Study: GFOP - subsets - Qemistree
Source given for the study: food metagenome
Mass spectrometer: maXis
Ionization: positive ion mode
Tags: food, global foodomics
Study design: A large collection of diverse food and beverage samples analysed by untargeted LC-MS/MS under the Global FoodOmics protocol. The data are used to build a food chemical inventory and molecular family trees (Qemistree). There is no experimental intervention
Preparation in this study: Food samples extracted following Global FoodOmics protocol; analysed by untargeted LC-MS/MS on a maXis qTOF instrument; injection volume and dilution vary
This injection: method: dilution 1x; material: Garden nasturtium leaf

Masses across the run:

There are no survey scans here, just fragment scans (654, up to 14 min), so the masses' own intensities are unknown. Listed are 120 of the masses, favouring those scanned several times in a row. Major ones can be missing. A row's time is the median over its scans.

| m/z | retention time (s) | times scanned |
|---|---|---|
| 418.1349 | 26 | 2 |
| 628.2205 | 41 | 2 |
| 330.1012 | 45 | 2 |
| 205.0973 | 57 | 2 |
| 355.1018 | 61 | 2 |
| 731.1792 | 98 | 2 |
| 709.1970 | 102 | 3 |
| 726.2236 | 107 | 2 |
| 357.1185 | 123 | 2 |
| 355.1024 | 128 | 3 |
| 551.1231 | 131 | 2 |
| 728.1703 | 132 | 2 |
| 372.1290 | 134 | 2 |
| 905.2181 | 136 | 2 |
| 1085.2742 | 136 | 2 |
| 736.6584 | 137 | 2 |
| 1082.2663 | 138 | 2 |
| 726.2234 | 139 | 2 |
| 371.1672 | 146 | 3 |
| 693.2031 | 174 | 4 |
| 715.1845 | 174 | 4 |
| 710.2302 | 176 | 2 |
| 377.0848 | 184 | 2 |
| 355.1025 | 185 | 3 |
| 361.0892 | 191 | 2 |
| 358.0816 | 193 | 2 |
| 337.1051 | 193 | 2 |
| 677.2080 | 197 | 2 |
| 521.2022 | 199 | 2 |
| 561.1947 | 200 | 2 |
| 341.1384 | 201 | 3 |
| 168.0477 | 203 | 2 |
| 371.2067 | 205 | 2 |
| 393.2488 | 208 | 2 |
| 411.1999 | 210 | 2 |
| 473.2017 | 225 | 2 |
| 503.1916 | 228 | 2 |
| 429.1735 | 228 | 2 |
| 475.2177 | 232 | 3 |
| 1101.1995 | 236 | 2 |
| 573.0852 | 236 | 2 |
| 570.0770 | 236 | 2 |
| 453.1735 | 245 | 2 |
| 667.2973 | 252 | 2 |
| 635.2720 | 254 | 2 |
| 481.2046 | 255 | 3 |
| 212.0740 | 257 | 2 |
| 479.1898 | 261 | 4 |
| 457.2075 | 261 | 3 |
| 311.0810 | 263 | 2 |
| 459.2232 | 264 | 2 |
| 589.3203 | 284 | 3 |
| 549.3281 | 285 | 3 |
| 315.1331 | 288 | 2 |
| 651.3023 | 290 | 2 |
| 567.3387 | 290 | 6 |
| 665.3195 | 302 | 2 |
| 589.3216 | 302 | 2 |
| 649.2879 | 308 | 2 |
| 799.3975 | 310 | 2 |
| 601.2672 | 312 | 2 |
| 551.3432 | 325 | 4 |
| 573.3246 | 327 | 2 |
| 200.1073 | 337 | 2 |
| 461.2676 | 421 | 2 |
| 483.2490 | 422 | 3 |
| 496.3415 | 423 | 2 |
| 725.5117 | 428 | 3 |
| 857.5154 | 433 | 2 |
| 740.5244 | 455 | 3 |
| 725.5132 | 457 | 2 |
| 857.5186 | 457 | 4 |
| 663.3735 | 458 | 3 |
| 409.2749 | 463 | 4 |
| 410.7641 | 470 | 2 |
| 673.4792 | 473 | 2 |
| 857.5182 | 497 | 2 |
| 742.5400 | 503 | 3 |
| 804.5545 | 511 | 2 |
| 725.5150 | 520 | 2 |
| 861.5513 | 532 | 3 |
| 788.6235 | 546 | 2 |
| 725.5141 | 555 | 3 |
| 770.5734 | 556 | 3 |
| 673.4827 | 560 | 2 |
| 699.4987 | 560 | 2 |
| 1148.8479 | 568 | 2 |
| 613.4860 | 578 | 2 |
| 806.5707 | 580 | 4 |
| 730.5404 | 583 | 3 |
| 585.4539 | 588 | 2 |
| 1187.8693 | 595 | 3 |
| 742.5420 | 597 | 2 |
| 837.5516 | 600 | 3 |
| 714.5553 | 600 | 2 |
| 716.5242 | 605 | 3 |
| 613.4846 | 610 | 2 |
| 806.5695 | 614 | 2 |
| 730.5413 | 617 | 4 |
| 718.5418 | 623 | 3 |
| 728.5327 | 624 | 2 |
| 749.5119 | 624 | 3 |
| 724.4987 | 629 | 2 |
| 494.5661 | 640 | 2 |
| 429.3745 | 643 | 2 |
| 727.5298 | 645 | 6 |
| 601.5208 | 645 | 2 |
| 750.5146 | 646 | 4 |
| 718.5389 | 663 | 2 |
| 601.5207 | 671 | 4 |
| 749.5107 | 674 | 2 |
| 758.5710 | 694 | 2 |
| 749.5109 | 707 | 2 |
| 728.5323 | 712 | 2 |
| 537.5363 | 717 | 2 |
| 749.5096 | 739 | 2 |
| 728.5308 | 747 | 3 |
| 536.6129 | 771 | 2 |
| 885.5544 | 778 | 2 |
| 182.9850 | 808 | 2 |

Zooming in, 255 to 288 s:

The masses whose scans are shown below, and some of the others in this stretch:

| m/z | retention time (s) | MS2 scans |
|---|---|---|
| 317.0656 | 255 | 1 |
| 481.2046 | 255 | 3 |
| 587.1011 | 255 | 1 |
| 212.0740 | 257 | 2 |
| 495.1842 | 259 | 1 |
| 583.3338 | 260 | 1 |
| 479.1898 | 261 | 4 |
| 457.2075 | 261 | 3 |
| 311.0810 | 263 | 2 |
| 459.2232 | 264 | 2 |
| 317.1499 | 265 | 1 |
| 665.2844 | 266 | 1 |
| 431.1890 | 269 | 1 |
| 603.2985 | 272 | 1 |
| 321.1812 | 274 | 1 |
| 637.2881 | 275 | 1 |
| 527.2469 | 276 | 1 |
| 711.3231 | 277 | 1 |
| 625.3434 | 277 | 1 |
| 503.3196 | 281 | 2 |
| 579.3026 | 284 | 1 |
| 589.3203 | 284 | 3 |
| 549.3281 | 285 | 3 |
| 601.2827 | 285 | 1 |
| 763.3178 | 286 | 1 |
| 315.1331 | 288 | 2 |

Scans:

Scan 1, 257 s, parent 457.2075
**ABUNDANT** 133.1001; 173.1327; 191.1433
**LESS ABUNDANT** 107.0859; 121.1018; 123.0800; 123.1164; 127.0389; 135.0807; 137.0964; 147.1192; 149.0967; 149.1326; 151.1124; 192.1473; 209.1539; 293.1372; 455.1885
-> Ion C22H33O10+, likely [M+H]+ of C22H32O10; structure open. Estimated probability 0.92. Likely class: Fatty Acyls.
Assigned peaks: 107.0859 C8H11+; 121.1018 C9H13+; 123.0800 C8H11O+; 123.1164 C9H15+; 127.0389 C6H7O3+; 135.0807 C9H11O+; 137.0964 C9H13O+; 149.0967 C10H13O+; 149.1326 C11H17+; 151.1124 C10H15O+; 173.1327 C13H17+; 191.1433 C13H19O+; 209.1539 C13H21O2+
Possible structures for C22H32O10 [M+H]+ (probability): CC1=CC(=O)CC(C)(C)C1C=CC(C)OC1OC(COC(=O)CC(=O)O)C(O)C(O)C1O (in silico), p=0.19; other, p=0.81

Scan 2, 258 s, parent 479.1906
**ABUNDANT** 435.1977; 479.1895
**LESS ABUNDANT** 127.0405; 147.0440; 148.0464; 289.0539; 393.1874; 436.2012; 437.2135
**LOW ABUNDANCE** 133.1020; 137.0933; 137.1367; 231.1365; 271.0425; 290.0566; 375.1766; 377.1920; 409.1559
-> Comes out with scan 1, and together they fit one molecule, C22H32O10, as [M+H]+ there and [M+Na]+ here. That would make the ion C22H32NaO10+.
Assigned peaks: 133.1020 C10H13+; 137.0933 C7H14NaO+; 147.0440 C9H7O2+; 231.1365 C13H20NaO2+; 271.0425 C9H12NaO8+; 289.0539 C9H14NaO9+; 375.1766 C19H28NaO6+; 393.1874 C19H30NaO7+ (C3H2O3 lost); 435.1977 C21H32NaO8+ (CO2 lost); 479.1895 C22H32NaO10+ (precursor)
Possible structures for C22H32O10 [M+Na]+ (probability): CC1=CC(=O)CC(C)(C)C1C=CC(C)OC1OC(COC(=O)CC(=O)O)C(O)C(O)C1O (in silico), p=0.15; other, p=0.85

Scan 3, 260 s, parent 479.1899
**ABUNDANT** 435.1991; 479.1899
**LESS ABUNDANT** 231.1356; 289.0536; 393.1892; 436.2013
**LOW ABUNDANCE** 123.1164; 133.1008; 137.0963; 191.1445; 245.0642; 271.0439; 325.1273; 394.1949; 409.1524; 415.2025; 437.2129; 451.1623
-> Comes out with scan 1, and together they fit one molecule, C22H32O10, as [M+H]+ there and [M+Na]+ here. That would make the ion C22H32NaO10+.
Assigned peaks: 123.1164 C9H15+; 133.1008 C10H13+; 137.0963 C9H13O+; 231.1356 C13H20NaO2+; 245.0642 C8H14NaO7+; 289.0536 C9H14NaO9+; 393.1892 C19H30NaO7+ (C3H2O3 lost); 435.1991 C21H32NaO8+ (CO2 lost); 479.1899 C22H32NaO10+ (precursor)
Possible structures for C22H32O10 [M+Na]+ (probability): CC1=CC(=O)CC(C)(C)C1C=CC(C)OC1OC(COC(=O)CC(=O)O)C(O)C(O)C1O (in silico), p=0.19; other, p=0.81

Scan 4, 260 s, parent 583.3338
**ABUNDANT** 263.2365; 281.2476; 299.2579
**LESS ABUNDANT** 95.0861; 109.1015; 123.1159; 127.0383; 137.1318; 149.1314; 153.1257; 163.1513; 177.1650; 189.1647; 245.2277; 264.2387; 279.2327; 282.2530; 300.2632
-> Low-mass fragments fit 109.1015 C8H13+, 95.0861 C7H11+. No formula scored well. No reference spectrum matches.

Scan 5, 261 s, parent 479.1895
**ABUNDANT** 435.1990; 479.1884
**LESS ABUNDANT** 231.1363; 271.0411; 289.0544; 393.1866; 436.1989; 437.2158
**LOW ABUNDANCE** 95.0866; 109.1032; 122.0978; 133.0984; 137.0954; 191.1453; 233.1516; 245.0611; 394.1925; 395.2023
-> Elutes with scan 1, and together they fit one molecule, C22H32O10, as [M+H]+ there and [M+Na]+ here. The ion is then C22H32NaO10+.
Assigned peaks: 95.0866 C7H11+; 137.0954 C9H13O+; 231.1363 C13H20NaO2+; 233.1516 C13H22NaO2+; 289.0544 C9H14NaO9+; 435.1990 C21H32NaO8+ (CO2 lost); 479.1884 C22H32NaO10+ (precursor)

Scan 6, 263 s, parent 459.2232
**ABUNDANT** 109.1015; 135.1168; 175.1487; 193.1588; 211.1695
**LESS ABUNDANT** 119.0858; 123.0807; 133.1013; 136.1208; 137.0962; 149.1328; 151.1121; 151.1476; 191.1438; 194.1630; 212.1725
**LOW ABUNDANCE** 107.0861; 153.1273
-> [M+H]+ of C22H34O10; a weak lead is CC1=CC(=O)CC(C)(C)C1CCC(C)OC1OC(COC(=O)CC(=O)O)C(O)C(O)C1O or something close to it. Estimated probability 0.68.
Assigned peaks: 107.0861 C8H11+; 109.1015 C8H13+; 119.0858 C9H11+; 123.0807 C8H11O+; 133.1013 C10H13+; 135.1168 C10H15+; 137.0962 C9H13O+; 149.1328 C11H17+; 151.1121 C10H15O+; 151.1476 C11H19+; 153.1273 C10H17O+; 175.1487 C13H19+; 191.1438 C13H19O+; 193.1588 C13H21O+; 211.1695 C13H23O2+

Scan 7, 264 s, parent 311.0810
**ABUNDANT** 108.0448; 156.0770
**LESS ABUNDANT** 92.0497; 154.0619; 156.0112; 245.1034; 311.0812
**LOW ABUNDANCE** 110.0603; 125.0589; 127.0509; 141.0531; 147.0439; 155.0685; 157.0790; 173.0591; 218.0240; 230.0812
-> Likely Sulfadimethoxine, COc1cc(NS(=O)(=O)c2ccc(N)cc2)nc(OC)n1 (C12H14N4O4S, [M+H]+). Estimated probability 0.79. Likely class: Benzene and substituted derivatives.
Assigned peaks: 92.0497 C6H6N+ (*c1ccc(N)cc1); 108.0448 C6H6NO+; 127.0509 C5H7N2O2+; 154.0619 C6H8N3O2+ (*Nc1cc(OC)nc(OC)n1); 156.0112 C6H6NO2S+ (*S(=O)(=O)c1ccc(N)cc1); 156.0770 C6H10N3O2+ (*Nc1cc(OC)nc(OC)n1); 218.0240 C6H8N3O4S+ (*S(=O)(=O)Nc1cc(OC)nc(OC)n1); 245.1034 C12H13N4O2+ (H2O2S lost); 311.0812 C12H15N4O4S+ (precursor)
Possible structures for C12H14N4O4S [M+H]+ (probability): Sulfadimethoxine, COc1cc(NS(=O)(=O)c2ccc(N)cc2)nc(OC)n1, p=0.79; sulphamoprine, COc1cc(OC)nc(NS(=O)(=O)c2ccc(N)cc2)n1, p=0.09; Sulfadoxine, COc1ncnc(NS(=O)(=O)c2ccc(N)cc2)c1OC, p=0.05; other, p=0.07

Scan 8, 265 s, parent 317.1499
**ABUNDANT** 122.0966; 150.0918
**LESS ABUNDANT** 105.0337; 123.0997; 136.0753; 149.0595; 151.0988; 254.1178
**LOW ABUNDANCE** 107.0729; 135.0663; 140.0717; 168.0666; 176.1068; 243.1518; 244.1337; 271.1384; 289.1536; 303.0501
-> Ion C17H21N2O4+, likely [M+H]+ of C17H20N2O4; structure open. Estimated probability 0.88.
Assigned peaks: 105.0337 C7H5O+; 122.0966 C8H12N+; 136.0753 C8H10NO+; 140.0717 C7H10NO2+; 149.0595 C9H9O2+; 150.0918 C9H12NO+; 151.0988 C9H13NO+•; 168.0666 C8H10NO3+; 176.1068 C11H14NO+; 244.1337 C15H18NO2+ (C2H3NO2 lost); 254.1178 C16H16NO2+ (CH5NO2 lost)

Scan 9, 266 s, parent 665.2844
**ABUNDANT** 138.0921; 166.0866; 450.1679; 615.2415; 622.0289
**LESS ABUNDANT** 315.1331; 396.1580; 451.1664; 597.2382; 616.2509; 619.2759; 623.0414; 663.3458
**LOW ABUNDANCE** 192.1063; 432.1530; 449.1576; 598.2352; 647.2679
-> Low-mass fragments fit 166.0866 C9H12NO2+, 138.0921 C8H12NO+. No formula scored well. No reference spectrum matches.

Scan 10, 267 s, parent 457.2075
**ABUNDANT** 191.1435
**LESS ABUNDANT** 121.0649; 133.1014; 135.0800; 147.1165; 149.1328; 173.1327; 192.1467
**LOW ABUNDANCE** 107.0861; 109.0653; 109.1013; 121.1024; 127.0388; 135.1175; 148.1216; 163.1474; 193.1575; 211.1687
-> Ion formula C22H33O10+; adduct and structure open. Estimated probability 0.94.
Assigned peaks: 107.0861 C8H11+; 109.0653 C7H9O+; 109.1013 C8H13+; 121.0649 C8H9O+; 127.0388 C6H7O3+; 133.1014 C10H13+; 135.0800 C9H11O+; 135.1175 C10H15+; 147.1165 C11H15+; 149.1328 C11H17+; 163.1474 C12H19+; 173.1327 C13H17+; 191.1435 C13H19O+; 211.1687 C13H23O2+

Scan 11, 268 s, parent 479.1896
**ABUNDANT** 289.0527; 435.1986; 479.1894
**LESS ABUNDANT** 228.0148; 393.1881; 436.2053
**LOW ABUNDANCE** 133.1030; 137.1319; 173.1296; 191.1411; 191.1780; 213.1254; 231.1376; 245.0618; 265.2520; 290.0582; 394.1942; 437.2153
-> Elutes with scan 1, and the two masses fit one molecule, C22H32O10, as [M+H]+ there and [M+Na]+ here. That would make the ion C22H32NaO10+.
Assigned peaks: 137.1319 C10H17+; 191.1411 C11H20NaO+; 213.1254 C13H18NaO+; 231.1376 C15H19O2+; 289.0527 C9H14NaO9+; 393.1881 C19H30NaO7+ (C3H2O3 lost); 435.1986 C21H32NaO8+ (CO2 lost); 479.1894 C22H32NaO10+ (precursor)
Possible structures for C22H32O10 [M+Na]+ (probability): CC1=CC(=O)CC(C)(C)C1C=CC(C)OC1OC(COC(=O)CC(=O)O)C(O)C(O)C1O (in silico), p=0.19; other, p=0.81

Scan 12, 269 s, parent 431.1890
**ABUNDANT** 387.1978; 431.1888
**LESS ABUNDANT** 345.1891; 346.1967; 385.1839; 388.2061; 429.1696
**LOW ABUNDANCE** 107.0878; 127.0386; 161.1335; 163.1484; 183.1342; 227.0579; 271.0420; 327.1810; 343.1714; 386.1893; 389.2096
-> Neutral losses: CH2O2 to 385.1839, C3H2O3 to 345.1891. Low-mass fragments fit 163.1484 C12H19+. No formula scored well. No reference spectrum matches.

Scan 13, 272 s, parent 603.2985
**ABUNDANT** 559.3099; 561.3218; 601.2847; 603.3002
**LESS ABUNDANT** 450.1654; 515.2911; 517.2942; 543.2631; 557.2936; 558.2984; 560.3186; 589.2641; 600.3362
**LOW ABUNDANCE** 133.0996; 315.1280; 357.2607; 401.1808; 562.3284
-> Neutral losses: CO2 to 559.3099, CH2O2 to 557.2936. No formula scored well. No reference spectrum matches.

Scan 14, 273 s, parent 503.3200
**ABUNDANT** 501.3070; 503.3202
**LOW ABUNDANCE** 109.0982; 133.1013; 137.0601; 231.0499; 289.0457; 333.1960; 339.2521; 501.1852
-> Low-mass fragments fit 137.0601 C8H9O2+. Formula candidates: C26H47O9+ 0.11. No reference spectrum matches.

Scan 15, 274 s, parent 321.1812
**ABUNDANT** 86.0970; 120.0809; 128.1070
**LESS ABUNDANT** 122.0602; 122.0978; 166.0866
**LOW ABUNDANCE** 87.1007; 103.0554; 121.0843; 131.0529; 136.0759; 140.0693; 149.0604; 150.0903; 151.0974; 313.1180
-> Ion C17H25N2O4+, likely [M+H]+ of C17H24N2O4; structure open. Estimated probability 0.96.
Assigned peaks: 86.0970 C5H12N+; 120.0809 C8H10N+; 122.0602 C7H8NO+; 128.1070 C7H14NO+; 136.0759 C8H10NO+; 149.0604 C9H9O2+; 151.0974 C6H15O4+; 166.0866 C9H12NO2+
Possible structures for C17H24N2O4 [M+H]+ (probability): CC(=O)NC(CC(C)C)C(=O)NC(Cc1ccccc1)C(=O)O, p=0.20; CCC(C)C(NC(C)=O)C(=O)NC(Cc1ccccc1)C(=O)O (in silico), p=0.16; other, p=0.64

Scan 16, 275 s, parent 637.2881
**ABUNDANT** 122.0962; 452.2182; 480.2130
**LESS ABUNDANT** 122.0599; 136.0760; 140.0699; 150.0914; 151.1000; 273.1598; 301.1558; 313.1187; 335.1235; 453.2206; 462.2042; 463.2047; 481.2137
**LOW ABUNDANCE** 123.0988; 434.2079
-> Low-mass fragments fit 150.0914 C9H12NO+, 136.0760 C8H10NO+, 122.0962 C8H12N+, 122.0599 C7H8NO+. No formula scored well. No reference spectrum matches.

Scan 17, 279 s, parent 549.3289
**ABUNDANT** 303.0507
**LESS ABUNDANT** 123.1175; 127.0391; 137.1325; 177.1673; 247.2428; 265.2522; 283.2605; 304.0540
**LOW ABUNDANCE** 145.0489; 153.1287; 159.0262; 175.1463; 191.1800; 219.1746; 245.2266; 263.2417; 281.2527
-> Ion formula probably C27H49O11+. Another ion of the same compound would help confirm this. Much of the strong signal is not assigned to this ion.

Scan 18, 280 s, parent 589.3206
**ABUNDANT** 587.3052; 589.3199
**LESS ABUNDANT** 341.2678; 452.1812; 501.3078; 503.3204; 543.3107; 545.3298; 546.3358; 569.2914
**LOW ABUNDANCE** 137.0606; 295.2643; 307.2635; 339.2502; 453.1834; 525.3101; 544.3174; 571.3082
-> Ion formula probably C27H50NaO12+. Another ion of the same compound would help confirm this.

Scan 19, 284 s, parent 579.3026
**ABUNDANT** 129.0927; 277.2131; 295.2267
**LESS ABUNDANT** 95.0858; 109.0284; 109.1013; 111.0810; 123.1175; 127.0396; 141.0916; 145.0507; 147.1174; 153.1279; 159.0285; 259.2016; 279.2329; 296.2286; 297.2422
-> Low-mass fragments fit 153.1279 C10H17O+, 147.1174 C11H15+, 141.0916 C8H13O2+, 127.0396 C6H7O3+, 123.1175 C9H15+, 111.0810 C7H11O+, 109.1013 C8H13+, 109.0284 C6H5O2+, 95.0858 C7H11+. No formula scored well. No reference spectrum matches.

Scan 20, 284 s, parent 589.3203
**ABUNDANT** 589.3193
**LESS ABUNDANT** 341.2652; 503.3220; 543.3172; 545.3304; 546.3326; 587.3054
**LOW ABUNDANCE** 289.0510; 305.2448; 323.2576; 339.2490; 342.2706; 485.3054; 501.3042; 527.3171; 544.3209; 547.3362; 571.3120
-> Ion formula probably C27H50NaO12+. Another ion of the same compound would help confirm this.

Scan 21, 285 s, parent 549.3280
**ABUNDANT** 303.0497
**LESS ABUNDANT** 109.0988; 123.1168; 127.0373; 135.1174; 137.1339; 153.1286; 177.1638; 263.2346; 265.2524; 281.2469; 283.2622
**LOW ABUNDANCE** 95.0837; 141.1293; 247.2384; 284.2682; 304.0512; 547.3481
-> Ion formula probably C27H49O11+. Another ion of the same compound would help confirm this.

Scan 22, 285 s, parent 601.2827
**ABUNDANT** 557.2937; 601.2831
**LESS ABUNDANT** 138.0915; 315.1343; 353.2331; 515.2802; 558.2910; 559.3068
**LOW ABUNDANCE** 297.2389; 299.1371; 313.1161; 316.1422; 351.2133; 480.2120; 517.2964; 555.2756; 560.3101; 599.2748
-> Neutral losses: CO2 to 557.2937. Low-mass fragments fit 138.0915 C8H12NO+. No formula scored well. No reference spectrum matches.

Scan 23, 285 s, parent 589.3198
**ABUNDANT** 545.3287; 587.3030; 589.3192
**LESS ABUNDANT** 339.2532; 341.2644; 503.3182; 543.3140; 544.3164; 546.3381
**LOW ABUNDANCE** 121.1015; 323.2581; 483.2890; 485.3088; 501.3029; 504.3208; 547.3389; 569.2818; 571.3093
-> Ion formula probably C27H50NaO12+. Another ion of the same compound would help confirm this. Estimated probability 0.76.
Assigned peaks: 121.1015 C9H13+; 323.2581 C20H35O3+; 339.2532 C20H35O4+; 485.3088 C24H46NaO8+; 501.3029 C24H46NaO9+ (C3H4O3 lost); 503.3182 C24H48NaO9+ (C3H2O3 lost); 543.3140 C26H48NaO10+ (CH2O2 lost); 545.3287 C26H50NaO10+ (CO2 lost); 571.3093 C27H48NaO11+ (H2O lost); 589.3192 C27H50NaO12+ (precursor)

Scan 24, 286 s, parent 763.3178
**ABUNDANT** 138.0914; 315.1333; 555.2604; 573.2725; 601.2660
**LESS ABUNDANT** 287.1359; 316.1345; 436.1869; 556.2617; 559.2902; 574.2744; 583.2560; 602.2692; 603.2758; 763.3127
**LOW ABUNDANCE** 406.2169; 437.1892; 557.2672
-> Neutral losses: C6H10O5 to 601.2660, C6H12O6 to 583.2560. Low-mass fragments fit 138.0914 C8H12NO+. No formula scored well. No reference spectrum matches.

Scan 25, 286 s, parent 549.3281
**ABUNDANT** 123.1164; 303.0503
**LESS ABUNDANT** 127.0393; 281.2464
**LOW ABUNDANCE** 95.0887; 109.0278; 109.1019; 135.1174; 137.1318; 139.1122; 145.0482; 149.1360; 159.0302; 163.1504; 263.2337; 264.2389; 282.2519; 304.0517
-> Ion formula probably C27H49O11+. Another ion of the same compound would help confirm this. Much of the strong signal is not assigned to this ion.

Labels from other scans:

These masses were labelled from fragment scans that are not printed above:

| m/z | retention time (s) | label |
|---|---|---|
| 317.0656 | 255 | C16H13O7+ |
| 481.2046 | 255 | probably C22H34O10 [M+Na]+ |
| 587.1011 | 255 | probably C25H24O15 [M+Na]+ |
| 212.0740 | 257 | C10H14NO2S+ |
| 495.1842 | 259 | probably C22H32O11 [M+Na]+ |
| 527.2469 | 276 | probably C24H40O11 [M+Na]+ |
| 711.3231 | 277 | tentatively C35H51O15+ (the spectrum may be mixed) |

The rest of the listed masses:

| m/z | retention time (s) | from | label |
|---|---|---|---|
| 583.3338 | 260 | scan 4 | no label |
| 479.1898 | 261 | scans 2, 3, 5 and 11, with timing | probably [M+Na]+ of the molecule that gives 457.2075 (C22H32O10) |
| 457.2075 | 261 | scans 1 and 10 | probably C22H32O10 [M+H]+ |
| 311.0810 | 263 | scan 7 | likely Sulfadimethoxine, C12H14N4O4S [M+H]+, often an added standard |
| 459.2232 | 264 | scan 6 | tentatively CC1=CC(=O)CC(C)(C)C1CCC(C)OC1OC(COC(=O)CC(=O)O)C(O)C(O)C1O or an isomer, C22H34O10 [M+H]+ |
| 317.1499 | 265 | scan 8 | probably C17H20N2O4 [M+H]+ |
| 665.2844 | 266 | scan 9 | no label |
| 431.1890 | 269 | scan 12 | no label |
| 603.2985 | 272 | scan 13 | no label |
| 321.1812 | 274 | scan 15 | probably C17H24N2O4 [M+H]+ |
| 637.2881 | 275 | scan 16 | no label |
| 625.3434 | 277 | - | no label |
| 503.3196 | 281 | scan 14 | no label |
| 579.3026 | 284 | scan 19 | no label |
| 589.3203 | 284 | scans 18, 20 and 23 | tentatively C27H50NaO12+ |
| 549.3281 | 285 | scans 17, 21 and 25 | tentatively C27H49O11+ (the spectrum may be mixed) |
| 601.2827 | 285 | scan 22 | no label |
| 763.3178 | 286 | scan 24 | no label |
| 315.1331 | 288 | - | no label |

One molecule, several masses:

- At 261 s, 2 masses probably come from one molecule, C22H32O10: 457.2075 [M+H]+ and 479.1898 [M+Na]+.